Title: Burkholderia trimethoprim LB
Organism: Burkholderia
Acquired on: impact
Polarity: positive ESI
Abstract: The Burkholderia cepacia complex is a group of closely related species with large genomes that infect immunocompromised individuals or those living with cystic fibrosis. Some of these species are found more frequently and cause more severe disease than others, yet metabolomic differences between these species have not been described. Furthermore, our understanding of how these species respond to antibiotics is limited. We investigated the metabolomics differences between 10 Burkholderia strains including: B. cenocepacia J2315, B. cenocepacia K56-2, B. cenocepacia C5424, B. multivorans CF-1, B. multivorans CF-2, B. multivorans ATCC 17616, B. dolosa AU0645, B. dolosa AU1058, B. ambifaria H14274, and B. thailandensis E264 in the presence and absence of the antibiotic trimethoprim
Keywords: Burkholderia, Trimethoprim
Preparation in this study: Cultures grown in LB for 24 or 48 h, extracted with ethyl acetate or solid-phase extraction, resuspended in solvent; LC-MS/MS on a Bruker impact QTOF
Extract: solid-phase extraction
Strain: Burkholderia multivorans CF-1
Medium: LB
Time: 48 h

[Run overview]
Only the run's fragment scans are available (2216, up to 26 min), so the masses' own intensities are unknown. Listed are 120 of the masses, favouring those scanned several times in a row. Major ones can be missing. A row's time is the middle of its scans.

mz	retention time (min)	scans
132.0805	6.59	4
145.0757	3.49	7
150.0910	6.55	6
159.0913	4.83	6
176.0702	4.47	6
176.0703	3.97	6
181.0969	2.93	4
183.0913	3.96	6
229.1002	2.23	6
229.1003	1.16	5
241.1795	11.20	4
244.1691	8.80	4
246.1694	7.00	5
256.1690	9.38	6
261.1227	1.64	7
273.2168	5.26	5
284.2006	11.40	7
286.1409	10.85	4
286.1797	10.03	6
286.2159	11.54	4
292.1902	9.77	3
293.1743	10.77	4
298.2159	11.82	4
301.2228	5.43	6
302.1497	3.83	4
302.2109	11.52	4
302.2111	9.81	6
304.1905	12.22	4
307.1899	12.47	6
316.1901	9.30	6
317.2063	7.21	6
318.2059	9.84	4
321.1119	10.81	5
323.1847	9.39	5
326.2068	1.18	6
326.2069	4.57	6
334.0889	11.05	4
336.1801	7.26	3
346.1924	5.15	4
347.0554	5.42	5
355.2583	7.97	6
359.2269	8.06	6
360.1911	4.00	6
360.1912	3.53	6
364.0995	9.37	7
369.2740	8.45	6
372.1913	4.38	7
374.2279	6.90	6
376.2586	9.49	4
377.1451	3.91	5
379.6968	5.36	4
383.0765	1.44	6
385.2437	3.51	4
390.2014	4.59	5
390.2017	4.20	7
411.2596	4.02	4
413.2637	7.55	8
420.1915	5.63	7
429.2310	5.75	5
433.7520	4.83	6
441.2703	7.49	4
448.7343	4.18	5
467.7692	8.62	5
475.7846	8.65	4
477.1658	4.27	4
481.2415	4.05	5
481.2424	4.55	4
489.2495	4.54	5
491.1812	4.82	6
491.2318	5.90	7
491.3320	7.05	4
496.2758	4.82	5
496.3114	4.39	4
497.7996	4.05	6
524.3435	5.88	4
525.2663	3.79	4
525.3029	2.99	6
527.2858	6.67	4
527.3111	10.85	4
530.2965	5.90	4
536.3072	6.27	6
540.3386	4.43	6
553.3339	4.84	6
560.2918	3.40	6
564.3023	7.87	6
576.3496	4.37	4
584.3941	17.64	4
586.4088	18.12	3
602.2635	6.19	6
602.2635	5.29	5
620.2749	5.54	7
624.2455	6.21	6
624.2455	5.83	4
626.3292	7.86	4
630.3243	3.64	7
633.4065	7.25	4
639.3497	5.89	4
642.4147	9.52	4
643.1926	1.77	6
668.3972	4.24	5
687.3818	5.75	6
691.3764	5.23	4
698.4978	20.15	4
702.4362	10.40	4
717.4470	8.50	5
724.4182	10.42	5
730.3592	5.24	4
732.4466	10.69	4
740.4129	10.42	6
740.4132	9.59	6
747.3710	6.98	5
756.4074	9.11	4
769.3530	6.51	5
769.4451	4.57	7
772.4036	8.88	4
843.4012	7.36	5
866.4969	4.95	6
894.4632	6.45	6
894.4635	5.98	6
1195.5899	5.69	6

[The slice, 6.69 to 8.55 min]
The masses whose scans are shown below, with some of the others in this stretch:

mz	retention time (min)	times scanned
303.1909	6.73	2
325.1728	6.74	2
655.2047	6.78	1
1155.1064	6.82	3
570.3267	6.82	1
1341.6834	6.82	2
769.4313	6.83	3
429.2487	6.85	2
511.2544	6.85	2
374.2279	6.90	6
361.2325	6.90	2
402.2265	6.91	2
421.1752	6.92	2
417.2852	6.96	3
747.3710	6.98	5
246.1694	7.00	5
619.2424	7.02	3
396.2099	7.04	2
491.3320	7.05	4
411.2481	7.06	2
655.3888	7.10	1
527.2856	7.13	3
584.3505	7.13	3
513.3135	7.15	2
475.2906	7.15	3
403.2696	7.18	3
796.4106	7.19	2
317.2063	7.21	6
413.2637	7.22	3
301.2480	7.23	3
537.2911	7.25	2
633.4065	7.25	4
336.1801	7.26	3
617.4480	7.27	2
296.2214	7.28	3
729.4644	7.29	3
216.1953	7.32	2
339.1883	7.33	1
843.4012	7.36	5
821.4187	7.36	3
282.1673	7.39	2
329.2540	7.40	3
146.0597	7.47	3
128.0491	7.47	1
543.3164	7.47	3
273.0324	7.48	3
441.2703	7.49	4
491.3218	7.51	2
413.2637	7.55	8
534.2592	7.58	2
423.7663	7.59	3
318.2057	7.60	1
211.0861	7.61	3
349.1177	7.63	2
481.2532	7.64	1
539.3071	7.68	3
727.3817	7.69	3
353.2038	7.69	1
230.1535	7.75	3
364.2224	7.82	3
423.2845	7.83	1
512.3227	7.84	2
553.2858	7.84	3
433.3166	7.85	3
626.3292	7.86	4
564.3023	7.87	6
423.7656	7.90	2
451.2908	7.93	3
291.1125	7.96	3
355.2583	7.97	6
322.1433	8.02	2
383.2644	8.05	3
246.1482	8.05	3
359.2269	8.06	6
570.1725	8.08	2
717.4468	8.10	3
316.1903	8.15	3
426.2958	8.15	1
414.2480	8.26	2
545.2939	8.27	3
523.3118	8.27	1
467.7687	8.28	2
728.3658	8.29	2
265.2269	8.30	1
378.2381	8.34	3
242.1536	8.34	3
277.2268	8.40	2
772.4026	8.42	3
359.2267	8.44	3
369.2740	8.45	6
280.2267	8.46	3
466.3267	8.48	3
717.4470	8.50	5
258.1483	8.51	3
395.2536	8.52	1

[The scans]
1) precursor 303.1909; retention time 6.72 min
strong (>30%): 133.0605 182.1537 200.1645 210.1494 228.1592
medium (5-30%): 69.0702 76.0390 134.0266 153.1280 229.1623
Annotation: Likely formula C14H26N2O5 ([M+H]+, ion C14H27N2O5+). (p = 0.99). Class: Carboxylic acids and derivatives.
Possible structures for C14H26N2O5 [M+H]+ (probability): CCCCCCCC(O)CC(=O)NCC(=O)NCC(=O)O (in silico): 21%; something else: 79%

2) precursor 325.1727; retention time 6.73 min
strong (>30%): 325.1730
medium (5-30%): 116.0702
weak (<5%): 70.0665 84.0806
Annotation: Elutes with scan 1, and together they fit one molecule, C14H26N2O5, as [M+H]+ there and [M+Na]+ here. The ion is then C14H26N2NaO5+.

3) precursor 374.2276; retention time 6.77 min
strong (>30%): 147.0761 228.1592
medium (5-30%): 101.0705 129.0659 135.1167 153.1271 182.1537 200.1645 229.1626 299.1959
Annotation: Likely formula C17H31N3O6 ([M+H]+, ion C17H32N3O6+). (p = 0.99).
Possible structures for C17H31N3O6 [M+H]+ (probability): CCCCCCCC(O)CC(=O)NCC(=O)NC(C)C(=O)NCC(=O)O (in silico): 18%; something else: 82%

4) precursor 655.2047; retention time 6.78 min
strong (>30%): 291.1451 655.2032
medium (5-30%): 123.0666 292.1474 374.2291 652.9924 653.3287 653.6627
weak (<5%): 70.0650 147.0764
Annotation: Small ions: 123.0666 C5H7N4+. Ranked ion formulas (unconfirmed): C23H31N10O13+, score 0.12.

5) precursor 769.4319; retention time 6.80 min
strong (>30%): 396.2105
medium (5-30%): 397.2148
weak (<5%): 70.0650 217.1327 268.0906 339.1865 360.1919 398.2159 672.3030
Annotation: Appears at about the same time as scan 3, and together they fit one molecule, C17H31N3O6, as [M+H]+ there and [2M+Na]+ here. The ion is then C34H62N6NaO12+.

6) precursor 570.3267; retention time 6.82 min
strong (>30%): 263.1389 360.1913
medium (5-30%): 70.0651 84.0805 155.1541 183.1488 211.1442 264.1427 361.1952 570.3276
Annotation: Assigned product ions: 360.1913 C19H26N3O4+, 263.1389 C14H19N2O3+, 183.1488 C10H19N2O+, 155.1541 C9H19N2+, 84.0805 C5H10N+, 70.0651 C4H8N+. Likely formula C30H43N5O6 ([M+H]+, ion C30H44N5O6+). (p = 1.00). Class: Polypeptides.
Possible structures for C30H43N5O6 [M+H]+ (probability): CC(C)CC(N)C(=O)N1CCCC1C(=O)N1CCCC1C(=O)N1CCCC1C(=O)NC(Cc1ccccc1)C(=O)O: 24%; CCC(C)C(NC(=O)C1CCCN1)C(=O)N1CCCC1C(=O)N1CCCC1C(=O)NC(Cc1ccccc1)C(=O)O (in silico): 5%; CCC(C)C(N)C(=O)N1CCCC1C(=O)N1CCCC1C(=O)N1CCCC1C(=O)NC(Cc1ccccc1)C(=O)O (in silico): 3%; something else: 68%

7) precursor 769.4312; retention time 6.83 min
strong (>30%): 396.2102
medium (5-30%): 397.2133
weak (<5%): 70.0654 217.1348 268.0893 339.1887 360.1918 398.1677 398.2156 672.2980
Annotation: Appears at about the same time as scan 3, and together they fit one molecule, C17H31N3O6, as [M+H]+ there and [2M+Na]+ here. So this ion is probably C34H62N6NaO12+.

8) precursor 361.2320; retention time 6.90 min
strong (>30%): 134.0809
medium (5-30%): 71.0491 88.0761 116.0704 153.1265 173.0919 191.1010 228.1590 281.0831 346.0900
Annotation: Likely formula C17H32N2O6 ([M+H]+, ion C17H33N2O6+). (p = 0.97) Class: Carboxylic acids and derivatives.

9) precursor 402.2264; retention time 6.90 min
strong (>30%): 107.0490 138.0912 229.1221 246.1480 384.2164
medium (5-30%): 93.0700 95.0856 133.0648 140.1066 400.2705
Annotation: Ion formula C23H32NO5+; adduct and structure open. (p = 0.99)

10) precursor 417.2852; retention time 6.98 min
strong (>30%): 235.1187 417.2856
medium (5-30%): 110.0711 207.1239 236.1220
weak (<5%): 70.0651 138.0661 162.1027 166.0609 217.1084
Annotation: Assigned product ions: 235.1187 C11H15N4O2+, 207.1239 C10H15N4O+, 110.0711 C5H8N3+. Ion formula C23H37N4O3+; adduct and structure open. (p = 0.95).
Possible structures for C23H38N4O4 [M+H-H2O]+ (probability): CCCCCCCCCCCC(=O)NC(Cc1cnc[nH]1)C(=O)N1CCCC1C(=O)O (in silico): 23%; something else: 77%

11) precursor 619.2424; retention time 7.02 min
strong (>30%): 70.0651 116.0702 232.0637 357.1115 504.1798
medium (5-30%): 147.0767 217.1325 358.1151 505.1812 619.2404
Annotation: Likely formula C29H38N4O9S ([M+H]+, ion C29H39N4O9S+). (p = 0.97) Class: Carboxylic acids and derivatives.

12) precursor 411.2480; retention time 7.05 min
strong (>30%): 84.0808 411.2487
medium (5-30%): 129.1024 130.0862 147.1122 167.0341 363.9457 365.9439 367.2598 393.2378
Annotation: Likely formula C21H34N2O6 ([M+H]+, ion C21H35N2O6+). (p = 0.92) Class: Carboxylic acids and derivatives.

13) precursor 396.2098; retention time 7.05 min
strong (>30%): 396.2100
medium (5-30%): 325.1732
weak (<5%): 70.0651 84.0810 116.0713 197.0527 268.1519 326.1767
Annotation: Likely formula C17H31N3O6 ([M+Na]+, ion C17H31N3NaO6+). (p = 0.93)

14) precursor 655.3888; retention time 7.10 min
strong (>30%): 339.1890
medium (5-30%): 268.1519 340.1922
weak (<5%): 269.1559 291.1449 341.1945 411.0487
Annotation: Ion formula C30H56N4NaO10+; adduct and structure open. (p = 0.97) Class: Carboxylic acids and derivatives.

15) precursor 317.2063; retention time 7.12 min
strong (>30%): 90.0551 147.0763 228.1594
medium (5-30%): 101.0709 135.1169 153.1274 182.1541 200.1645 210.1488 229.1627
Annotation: Ion formula C15H29N2O5+; adduct and structure open. (p = 1.00) Class: Carboxylic acids and derivatives.

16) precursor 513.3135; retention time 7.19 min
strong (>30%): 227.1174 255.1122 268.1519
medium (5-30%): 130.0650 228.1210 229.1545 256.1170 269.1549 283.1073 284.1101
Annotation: Ion formula C24H46N2NaO8+; adduct and structure open. Another ion of the same compound would help confirm this. (p = 0.97)

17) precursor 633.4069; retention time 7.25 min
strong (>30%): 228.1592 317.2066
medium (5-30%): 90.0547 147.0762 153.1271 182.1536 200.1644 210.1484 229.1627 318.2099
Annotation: Fragment formulas: 317.2066 C15H29N2O5+, 228.1592 C12H22NO3+, 200.1644 C11H22NO2+, 147.0762 C5H11N2O3+. Ion formula C30H57N4O10+; adduct and structure open. (p = 0.92) Class: Carboxylic acids and derivatives.

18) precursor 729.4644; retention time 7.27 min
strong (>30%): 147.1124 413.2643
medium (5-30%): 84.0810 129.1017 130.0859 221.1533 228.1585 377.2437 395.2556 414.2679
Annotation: Small ions: 147.1124 C6H15N2O2+, 130.0859 C6H12NO2+, 129.1017 C6H13N2O+, 84.0810 C5H10N+.

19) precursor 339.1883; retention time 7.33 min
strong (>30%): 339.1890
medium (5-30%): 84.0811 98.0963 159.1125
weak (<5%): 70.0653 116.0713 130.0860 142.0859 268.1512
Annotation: Likely formula C15H28N2O5 ([M+Na]+, ion C15H28N2NaO5+). (p = 0.93) Class: Carboxylic acids and derivatives. Another ion of the same compound would help confirm this.

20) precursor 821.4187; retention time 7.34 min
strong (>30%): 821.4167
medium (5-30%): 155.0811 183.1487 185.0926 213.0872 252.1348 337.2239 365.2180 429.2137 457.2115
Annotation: Assigned product ions: 337.2239 C17H29N4O3+, 185.0926 C8H13N2O3+, 183.1487 C10H19N2O+, 155.0811 C7H11N2O2+. Likely formula C41H56N8O10 ([M+H]+, ion C41H57N8O10+). (p = 0.91) Class: Carboxylic acids and derivatives.

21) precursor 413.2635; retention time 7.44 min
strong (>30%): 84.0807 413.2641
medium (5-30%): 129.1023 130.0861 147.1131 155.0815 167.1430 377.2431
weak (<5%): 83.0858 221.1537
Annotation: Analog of FA 12:1 amide of lysine; mass difference +86.0004, +C3H2O3. 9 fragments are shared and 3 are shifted. Likely C21H36N2O6, observed as [M+H]+. The formula is firmer than the structure.

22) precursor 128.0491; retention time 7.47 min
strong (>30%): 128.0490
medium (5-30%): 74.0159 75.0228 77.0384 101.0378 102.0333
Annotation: Assigned product ions: 102.0333 C7H4N+, 101.0378 C8H5+. Ion formula C9H6N+; adduct and structure open. (p = 1.00)

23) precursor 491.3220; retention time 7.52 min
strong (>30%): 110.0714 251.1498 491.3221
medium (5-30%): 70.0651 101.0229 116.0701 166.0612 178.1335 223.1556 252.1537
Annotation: Small ions: 116.0701 C5H10NO2+, 110.0714 C5H8N3+, 101.0229 C4H5O3+, 70.0651 C4H8N+. Often a marker: 110.0714 (histidine immonium), 70.0651 (proline immonium); isomers are possible. Ranked ion formulas (unconfirmed): C26H43N4O5+, score 0.34.

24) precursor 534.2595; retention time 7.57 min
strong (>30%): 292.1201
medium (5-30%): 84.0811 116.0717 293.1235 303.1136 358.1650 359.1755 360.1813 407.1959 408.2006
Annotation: Small ions: 84.0811 C5H10N+. Ranked ion formulas (unconfirmed): C25H41N3NaO6S+, score 0.17.

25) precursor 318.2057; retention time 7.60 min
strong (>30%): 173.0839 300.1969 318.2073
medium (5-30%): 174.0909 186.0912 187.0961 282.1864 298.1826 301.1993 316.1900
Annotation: Ion formula C19H28NO3+; adduct and structure open.

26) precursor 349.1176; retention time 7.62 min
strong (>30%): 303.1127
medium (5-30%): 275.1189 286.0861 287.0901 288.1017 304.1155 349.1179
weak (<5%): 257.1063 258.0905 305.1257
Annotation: Likely formula C20H16N2O4 ([M+H]+, ion C20H17N2O4+). (p = 0.84)

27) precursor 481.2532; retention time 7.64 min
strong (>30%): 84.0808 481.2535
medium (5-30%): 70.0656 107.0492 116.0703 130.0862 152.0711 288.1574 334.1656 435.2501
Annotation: Fragments: 435.2501 C23H35N2O6+, 130.0862 C6H12NO2+, 116.0703 C5H10NO2+, 84.0808 C5H10N+. Best formula C24H36N2O8 as [M+H]+; not identified further.

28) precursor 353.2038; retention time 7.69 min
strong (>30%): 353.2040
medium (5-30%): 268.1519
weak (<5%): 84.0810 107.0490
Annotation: Tentative composition C16H30N2NaO5+. (p = 0.77) Class: Carboxylic acids and derivatives.

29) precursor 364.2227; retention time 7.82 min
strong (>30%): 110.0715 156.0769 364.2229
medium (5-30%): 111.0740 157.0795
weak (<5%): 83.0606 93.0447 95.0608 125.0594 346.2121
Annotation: Best formula C19H29N3O4 as [M+H]+; not identified further.

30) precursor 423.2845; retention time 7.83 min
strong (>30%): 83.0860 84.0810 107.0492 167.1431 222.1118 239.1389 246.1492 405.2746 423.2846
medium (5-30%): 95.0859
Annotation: Fragment formulas: 239.1389 C12H19N2O3+, 167.1431 C11H19O+. Likely formula C23H38N2O5 ([M+H]+, ion C23H39N2O5+). (p = 0.83)

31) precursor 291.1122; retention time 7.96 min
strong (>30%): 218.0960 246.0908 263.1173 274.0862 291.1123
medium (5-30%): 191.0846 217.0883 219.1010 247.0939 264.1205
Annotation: Assigned ions: 274.0862 C18H12NO2+, 263.1173 C17H15N2O+, 246.0908 C17H12NO+, 218.0960 C16H12N+, 191.0846 C15H11+. Likely formula C18H14N2O2 ([M+H]+, ion C18H15N2O2+). (p = 0.92)

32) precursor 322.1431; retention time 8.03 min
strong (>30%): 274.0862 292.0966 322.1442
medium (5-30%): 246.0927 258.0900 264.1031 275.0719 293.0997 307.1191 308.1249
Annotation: Assigned ions: 292.0966 C18H14NO3+, 274.0862 C18H12NO2+. Likely formula C20H19NO3 ([M+H]+, ion C20H20NO3+). (p = 0.89)

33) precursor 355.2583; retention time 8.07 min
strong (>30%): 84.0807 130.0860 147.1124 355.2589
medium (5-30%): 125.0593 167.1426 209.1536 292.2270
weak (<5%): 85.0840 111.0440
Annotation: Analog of FA 11:1 amide of lysine; mass difference +42.0106, +C2H2O. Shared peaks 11, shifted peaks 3. So [M+H]+ of C19H34N2O4. Treat the relationship as a lead only.

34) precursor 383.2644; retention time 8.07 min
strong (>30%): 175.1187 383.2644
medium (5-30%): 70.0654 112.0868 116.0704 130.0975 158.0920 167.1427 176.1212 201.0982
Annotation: Likely formula C19H34N4O4 ([M+H]+, ion C19H35N4O4+). (p = 0.99) Class: Carboxylic acids and derivatives.

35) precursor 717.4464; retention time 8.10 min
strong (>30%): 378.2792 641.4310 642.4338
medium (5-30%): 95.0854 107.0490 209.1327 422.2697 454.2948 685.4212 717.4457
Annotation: Neutral losses: CH4O to 685.4212. Small ions: 107.0490 C7H7O+, 95.0854 C7H11+. Ranked ion formulas (unconfirmed): C43H61N2O7+, score 0.20.

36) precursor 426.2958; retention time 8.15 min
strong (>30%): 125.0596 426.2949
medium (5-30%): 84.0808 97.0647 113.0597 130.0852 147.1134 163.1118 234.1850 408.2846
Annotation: Tentative composition C22H40N3O5+. (p = 0.53)

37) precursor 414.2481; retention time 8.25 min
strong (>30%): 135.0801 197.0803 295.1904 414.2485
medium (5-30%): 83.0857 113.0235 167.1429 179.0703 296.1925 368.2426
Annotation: Likely formula C21H35NO7 ([M+H]+, ion C21H36NO7+). (p = 0.76)

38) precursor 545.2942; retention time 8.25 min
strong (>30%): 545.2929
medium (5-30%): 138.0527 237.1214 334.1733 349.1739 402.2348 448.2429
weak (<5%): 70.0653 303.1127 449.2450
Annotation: Assigned ions: 402.2348 C20H33N3NaO4+, 349.1739 C16H26N2NaO5+, 334.1733 C15H25N3NaO4+, 237.1214 C10H18N2NaO3+, 138.0527 C5H9NNaO2+, 70.0653 C4H8N+. Likely formula C26H42N4O7 ([M+Na]+, ion C26H42N4NaO7+). (p = 0.95)

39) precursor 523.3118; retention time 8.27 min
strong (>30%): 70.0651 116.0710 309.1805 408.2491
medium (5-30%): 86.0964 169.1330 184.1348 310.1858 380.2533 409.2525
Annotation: Comes out with scan 38, and the two masses fit one molecule, C26H42N4O7, as [M+Na]+ there and [M+H]+ here. The ion is then C26H43N4O7+.

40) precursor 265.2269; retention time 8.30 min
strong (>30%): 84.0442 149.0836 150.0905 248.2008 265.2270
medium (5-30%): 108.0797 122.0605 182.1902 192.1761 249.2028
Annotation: Neutral losses: NH3 to 248.2008. Small ions: 122.0605 C7H8NO+, 84.0442 C4H6NO+. Often a marker: 84.0442 (glutamate or glutamine fragment); isomers are possible.

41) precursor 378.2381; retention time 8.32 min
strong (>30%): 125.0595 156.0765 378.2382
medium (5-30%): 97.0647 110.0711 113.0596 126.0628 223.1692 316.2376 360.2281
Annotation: Assigned product ions: 360.2281 C20H30N3O3+, 156.0765 C6H10N3O2+, 125.0595 C7H9O2+. Likely formula C20H31N3O4 ([M+H]+, ion C20H32N3O4+). (p = 0.71) Class: Carboxylic acids and derivatives.

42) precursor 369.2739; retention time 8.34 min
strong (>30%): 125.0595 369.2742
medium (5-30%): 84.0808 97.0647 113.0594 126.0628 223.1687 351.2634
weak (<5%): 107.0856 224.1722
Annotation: Assigned ions: 223.1687 C14H23O2+, 125.0595 C7H9O2+. Likely formula C20H36N2O4 ([M+H]+, ion C20H37N2O4+). (p = 0.77)

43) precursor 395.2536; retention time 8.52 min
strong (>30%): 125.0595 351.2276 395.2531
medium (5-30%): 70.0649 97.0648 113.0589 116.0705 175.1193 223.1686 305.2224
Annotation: Small ions: 125.0595 C7H9O2+, 116.0705 C5H10NO2+, 97.0648 C6H9O+, 70.0649 C4H8N+. Ranked ion formulas (unconfirmed): C21H35N2O5+, score 0.84. If right, neutral C21H34N2O5, [M+H]+.

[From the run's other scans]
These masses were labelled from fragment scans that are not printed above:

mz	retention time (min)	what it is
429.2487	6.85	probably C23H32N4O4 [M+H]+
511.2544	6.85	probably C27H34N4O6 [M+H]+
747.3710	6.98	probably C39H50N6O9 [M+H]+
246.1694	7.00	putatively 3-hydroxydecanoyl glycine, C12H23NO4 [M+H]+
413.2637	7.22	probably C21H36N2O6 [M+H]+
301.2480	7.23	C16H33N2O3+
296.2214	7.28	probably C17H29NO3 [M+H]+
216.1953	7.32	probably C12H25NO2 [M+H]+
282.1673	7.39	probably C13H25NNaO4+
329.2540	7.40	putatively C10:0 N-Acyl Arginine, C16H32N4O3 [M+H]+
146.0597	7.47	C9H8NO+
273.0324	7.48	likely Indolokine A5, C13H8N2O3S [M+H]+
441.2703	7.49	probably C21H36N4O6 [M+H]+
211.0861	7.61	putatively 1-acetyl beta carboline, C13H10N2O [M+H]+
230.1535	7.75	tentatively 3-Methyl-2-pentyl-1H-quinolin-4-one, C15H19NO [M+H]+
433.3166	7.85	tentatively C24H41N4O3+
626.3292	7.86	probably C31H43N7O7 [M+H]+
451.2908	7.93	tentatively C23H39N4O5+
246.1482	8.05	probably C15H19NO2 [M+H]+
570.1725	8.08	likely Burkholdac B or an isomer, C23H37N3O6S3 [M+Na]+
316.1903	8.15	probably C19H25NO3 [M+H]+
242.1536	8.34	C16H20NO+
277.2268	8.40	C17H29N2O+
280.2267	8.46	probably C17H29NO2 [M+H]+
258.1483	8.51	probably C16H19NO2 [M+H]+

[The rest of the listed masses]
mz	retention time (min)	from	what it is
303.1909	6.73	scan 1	probably C14H26N2O5 [M+H]+
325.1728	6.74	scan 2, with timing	probably [M+Na]+ of the molecule that gives 303.1909 (C14H26N2O5)
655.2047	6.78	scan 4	no label
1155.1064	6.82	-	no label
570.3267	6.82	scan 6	probably C30H43N5O6 [M+H]+
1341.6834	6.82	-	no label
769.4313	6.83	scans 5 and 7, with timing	probably [2M+Na]+ of the molecule that gives 374.2279 (C17H31N3O6)
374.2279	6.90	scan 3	probably C17H31N3O6 [M+H]+
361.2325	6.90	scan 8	probably C17H32N2O6 [M+H]+
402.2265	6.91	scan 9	C23H32NO5+
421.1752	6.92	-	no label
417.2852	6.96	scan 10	C23H37N4O3+
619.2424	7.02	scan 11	probably C29H38N4O9S [M+H]+
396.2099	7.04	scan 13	probably C17H31N3O6 [M+Na]+
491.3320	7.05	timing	probably [2M+H]+ of the molecule that gives 246.1694 (putatively 3-hydroxydecanoyl glycine)
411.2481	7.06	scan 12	probably C21H34N2O6 [M+H]+
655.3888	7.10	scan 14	C30H56N4NaO10+
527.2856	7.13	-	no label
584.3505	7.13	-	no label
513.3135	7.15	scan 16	probably C24H46N2NaO8+
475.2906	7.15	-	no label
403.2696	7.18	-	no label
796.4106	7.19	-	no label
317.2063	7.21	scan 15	C15H29N2O5+
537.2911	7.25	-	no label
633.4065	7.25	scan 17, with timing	probably [2M+H]+ of the molecule that gives 339.1883 (C15H28N2O5)
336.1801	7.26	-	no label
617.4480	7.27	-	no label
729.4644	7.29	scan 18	no label
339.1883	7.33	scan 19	probably C15H28N2O5 [M+Na]+
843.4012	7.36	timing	probably [M+Na]+ of the molecule that gives 821.4187 (C41H56N8O10)
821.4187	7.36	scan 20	probably C41H56N8O10 [M+H]+
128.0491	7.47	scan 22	C9H6N+
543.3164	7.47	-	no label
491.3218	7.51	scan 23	no label
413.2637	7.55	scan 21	probably C21H36N2O6 [M+H]+
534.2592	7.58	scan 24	no label
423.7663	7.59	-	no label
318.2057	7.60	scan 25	probably C19H28NO3+
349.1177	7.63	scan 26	probably C20H16N2O4 [M+H]+
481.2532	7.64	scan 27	probably C24H36N2O8 [M+H]+
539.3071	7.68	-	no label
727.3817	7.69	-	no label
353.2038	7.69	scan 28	tentatively C16H30N2NaO5+
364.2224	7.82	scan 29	probably C19H29N3O4 [M+H]+
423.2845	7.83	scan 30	probably C23H38N2O5 [M+H]+
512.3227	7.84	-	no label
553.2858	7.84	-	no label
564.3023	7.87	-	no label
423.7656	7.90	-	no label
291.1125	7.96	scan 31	probably C18H14N2O2 [M+H]+
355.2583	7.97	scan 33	probably C19H34N2O4 [M+H]+
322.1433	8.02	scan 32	probably C20H19NO3 [M+H]+
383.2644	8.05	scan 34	probably C19H34N4O4 [M+H]+
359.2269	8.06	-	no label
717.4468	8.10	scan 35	no label
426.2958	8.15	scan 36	tentatively C22H40N3O5+
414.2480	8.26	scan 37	probably C21H35NO7 [M+H]+
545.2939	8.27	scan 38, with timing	probably [M+Na]+ of the molecule that gives 523.3118 (C26H42N4O7)
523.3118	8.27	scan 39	probably C26H42N4O7 [M+H]+
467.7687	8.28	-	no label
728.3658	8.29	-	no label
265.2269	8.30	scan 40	no label
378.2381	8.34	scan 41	probably C20H31N3O4 [M+H]+
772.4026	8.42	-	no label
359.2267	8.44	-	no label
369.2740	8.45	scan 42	probably C20H36N2O4 [M+H]+
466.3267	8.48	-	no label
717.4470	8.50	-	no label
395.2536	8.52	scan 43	no label

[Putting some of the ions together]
- At 6.73 min, 2 masses probably come from one molecule, C14H26N2O5: 303.1909 [M+H]+ and 325.1728 [M+Na]+.
- At 6.90 min, 2 masses probably come from one molecule, C17H31N3O6: 374.2279 [M+H]+ and 769.4313 [2M+Na]+.
- At 7.00 min, 2 masses probably come from one molecule, putatively 3-hydroxydecanoyl glycine (C12H23NO4): 246.1694 [M+H]+ and 491.3320 [2M+H]+.
- At 7.33 min, 2 masses probably come from one molecule, C15H28N2O5: 339.1883 [M+Na]+ and 633.4065 [2M+H]+.
- At 7.36 min, 2 masses probably come from one molecule, C41H56N8O10: 821.4187 [M+H]+ and 843.4012 [M+Na]+.
- At 8.27 min, 2 masses probably come from one molecule, C26H42N4O7: 523.3118 [M+H]+ and 545.2939 [M+Na]+.